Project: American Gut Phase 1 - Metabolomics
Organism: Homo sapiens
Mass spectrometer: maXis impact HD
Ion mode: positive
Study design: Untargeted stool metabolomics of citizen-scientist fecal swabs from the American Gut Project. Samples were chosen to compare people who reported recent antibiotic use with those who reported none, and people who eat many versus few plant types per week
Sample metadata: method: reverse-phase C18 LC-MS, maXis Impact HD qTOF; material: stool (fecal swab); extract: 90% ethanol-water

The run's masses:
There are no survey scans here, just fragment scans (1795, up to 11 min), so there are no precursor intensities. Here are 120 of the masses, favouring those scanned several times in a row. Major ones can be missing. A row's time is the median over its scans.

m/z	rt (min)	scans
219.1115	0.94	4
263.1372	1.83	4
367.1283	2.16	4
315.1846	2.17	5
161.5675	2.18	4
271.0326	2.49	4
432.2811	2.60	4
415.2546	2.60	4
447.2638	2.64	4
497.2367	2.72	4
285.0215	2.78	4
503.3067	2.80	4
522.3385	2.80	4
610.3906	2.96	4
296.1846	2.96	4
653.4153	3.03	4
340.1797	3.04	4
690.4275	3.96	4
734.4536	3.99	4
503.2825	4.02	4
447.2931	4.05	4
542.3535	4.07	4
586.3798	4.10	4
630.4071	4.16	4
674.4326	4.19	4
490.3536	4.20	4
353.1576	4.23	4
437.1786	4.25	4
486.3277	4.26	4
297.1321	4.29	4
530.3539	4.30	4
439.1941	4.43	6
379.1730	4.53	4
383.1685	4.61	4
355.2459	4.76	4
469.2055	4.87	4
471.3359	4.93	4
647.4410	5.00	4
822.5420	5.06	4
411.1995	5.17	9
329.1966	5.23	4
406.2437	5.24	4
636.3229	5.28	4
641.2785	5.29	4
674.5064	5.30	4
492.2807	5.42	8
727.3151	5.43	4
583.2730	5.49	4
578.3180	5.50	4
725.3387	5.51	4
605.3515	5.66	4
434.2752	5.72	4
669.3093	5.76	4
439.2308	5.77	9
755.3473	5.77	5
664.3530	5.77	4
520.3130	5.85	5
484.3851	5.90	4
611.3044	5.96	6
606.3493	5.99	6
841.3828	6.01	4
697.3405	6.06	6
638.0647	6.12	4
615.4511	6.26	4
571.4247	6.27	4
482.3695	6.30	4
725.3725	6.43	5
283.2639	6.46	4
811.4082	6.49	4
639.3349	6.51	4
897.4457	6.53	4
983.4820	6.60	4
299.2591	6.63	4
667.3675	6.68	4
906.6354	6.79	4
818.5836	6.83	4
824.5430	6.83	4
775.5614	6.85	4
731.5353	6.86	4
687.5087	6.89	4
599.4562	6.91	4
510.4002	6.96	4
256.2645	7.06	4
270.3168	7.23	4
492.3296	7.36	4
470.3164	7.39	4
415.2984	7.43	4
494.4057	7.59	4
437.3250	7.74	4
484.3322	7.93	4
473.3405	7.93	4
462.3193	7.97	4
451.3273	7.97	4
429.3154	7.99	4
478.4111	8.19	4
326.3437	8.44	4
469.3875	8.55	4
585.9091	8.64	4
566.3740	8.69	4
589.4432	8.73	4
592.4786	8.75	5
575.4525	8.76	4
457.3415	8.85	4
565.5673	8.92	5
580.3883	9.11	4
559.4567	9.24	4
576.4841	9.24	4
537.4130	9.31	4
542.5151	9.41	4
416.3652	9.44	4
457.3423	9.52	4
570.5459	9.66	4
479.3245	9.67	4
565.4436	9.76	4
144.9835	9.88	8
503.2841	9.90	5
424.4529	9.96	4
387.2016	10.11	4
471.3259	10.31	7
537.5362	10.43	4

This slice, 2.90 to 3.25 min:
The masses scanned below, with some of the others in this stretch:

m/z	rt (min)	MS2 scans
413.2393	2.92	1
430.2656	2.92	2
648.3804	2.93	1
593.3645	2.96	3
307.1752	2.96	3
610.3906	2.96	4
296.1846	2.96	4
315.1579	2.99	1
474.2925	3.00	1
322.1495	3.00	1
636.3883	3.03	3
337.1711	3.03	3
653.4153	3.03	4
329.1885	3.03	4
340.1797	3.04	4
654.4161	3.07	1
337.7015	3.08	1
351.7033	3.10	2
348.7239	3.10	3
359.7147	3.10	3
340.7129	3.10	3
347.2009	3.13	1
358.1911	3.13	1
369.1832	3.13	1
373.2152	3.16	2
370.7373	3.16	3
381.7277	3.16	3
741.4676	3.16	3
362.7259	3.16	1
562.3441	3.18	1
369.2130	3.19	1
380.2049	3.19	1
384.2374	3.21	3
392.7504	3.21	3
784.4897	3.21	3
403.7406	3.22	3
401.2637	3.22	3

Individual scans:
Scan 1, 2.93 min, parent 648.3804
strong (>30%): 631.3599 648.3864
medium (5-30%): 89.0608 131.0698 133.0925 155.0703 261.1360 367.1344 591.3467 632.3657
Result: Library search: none. No confident formula. By mass alone: 155.0703 C8H11O3+.

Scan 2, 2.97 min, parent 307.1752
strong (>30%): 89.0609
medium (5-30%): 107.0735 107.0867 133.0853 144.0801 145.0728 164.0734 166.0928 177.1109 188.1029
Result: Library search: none. No confident formula. By mass alone: 144.0801 C10H10N+.

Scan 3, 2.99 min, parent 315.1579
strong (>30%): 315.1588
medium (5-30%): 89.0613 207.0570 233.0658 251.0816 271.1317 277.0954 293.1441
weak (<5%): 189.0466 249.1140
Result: Tentative composition C19H23O4+. A better scan would help confirm this.

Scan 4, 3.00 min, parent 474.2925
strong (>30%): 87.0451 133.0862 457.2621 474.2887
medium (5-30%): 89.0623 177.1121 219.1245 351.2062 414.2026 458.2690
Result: Ion C20H44NO11+, likely [M+NH4]+ of C20H40O11; structure open. A better scan would help confirm this.
Peak assignments:
- 177.1121 C8H17O4+
- 219.1245 C13H17NO2+•
- 457.2621 C20H41O11+ (loss of NH3)
- 474.2887 precursor
Chance of each structure for C20H40O11 [M+NH4]+:
- CC(=O)OCCOCCOCCOCCOCCOCCOCCOCCOCCO (in silico) (16%)
- not listed (84%)

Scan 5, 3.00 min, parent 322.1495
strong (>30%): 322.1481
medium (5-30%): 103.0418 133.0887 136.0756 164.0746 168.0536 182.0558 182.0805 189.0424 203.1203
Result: Tentative composition C13H24NO8+. This spectrum alone may not be enough to confirm it.

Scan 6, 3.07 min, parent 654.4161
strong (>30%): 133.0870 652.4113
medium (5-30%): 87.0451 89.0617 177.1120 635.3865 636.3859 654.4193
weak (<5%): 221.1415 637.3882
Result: Tentatively HO-PEG14-OH, OCCOCCOCCOCCOCCOCCOCCOCCOCCOCCOCCOCCOCCOCCO (C28H58O15, [M+NH4]+). What was isolated is the M+2 isotope of that ion.

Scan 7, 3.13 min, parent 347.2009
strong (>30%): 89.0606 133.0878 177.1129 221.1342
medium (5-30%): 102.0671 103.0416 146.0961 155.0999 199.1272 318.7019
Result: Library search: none. No confident formula. By mass alone: 146.0961 C10H12N+.

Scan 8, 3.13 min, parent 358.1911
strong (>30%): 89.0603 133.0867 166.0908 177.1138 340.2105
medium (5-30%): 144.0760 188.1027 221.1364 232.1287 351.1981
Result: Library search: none. No confident formula. By mass alone: 144.0760 C5H10N3O2+, 89.0603 C4H9O2+. Possible markers: 89.0603 (polyethylene glycol unit).

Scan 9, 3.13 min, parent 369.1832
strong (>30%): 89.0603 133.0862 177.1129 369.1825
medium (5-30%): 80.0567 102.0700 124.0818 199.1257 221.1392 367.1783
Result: Tentative composition C21H25N2O4+. A better scan would help confirm this.

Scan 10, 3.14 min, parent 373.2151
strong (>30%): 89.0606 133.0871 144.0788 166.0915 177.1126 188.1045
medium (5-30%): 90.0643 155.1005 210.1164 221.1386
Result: Reads as magnesium adduct ion (MgC11H33N4O8+).

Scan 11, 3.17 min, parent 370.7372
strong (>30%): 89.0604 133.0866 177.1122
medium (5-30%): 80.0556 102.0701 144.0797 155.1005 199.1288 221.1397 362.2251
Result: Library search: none. No confident formula. By mass alone: 144.0797 C10H10N+, 89.0604 C4H9O2+. Possible markers: 89.0604 (polyethylene glycol unit).

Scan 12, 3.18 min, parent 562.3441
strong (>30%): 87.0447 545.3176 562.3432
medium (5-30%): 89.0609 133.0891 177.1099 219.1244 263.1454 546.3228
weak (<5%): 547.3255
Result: Tentative composition C24H52NO13+. A better scan would help confirm this.
Peak assignments:
- 87.0447 C4H7O2+
- 219.1244 C13H17NO2+•
- 545.3176 C24H49O13+ (loss of NH3)
- 562.3432 precursor

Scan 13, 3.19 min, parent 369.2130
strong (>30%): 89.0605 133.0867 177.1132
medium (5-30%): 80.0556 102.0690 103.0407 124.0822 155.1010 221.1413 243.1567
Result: Reads as magnesium adduct ion (MgC15H36NO5Cl+).

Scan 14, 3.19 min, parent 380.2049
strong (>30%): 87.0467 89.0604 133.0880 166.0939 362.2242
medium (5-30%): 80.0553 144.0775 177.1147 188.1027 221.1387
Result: Reads as magnesium adduct ion (MgC17H30N3O5+).

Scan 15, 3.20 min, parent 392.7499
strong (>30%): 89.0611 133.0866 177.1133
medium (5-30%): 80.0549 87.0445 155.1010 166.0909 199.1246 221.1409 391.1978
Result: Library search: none. No confident formula. By mass alone: 87.0445 C4H7O2+.

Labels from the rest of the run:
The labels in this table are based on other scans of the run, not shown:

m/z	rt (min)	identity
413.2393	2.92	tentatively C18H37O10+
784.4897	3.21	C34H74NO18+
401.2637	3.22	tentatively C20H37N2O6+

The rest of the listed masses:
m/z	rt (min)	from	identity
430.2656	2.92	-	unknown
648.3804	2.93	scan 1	unknown
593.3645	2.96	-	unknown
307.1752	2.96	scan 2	unknown
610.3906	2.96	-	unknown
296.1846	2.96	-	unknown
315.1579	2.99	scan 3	tentatively C19H23O4+
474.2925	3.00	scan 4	probably C20H40O11 [M+NH4]+
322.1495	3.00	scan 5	tentatively C13H24NO8+
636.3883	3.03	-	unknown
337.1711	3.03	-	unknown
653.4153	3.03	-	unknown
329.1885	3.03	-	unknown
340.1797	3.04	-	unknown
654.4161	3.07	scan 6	perhaps an isotope peak of C28H62NO15+
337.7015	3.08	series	likely a PEG-type polymer or detergent, one of a series 44.026 Da apart in neutral mass
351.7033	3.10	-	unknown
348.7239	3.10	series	likely a PEG-type polymer or detergent, one of a series 44.026 Da apart in neutral mass
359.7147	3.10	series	likely a PEG-type polymer or detergent, one of a series 44.026 Da apart in neutral mass
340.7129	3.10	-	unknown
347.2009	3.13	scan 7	unknown
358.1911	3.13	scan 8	unknown
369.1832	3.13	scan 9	tentatively C21H25N2O4+
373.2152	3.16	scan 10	probably a magnesium adduct ion
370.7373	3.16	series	likely a PEG-type polymer or detergent, one of a series 44.026 Da apart in neutral mass
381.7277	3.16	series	likely a PEG-type polymer or detergent, one of a series 44.026 Da apart in neutral mass
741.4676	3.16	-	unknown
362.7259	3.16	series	likely a PEG-type polymer or detergent, one of a series 44.026 Da apart in neutral mass
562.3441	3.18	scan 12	tentatively C24H52NO13+
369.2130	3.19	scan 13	probably a magnesium adduct ion
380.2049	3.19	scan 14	probably a magnesium adduct ion
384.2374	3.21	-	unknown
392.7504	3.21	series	likely a PEG-type polymer or detergent, one of a series 44.026 Da apart in neutral mass
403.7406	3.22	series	likely a PEG-type polymer or detergent, one of a series 44.026 Da apart in neutral mass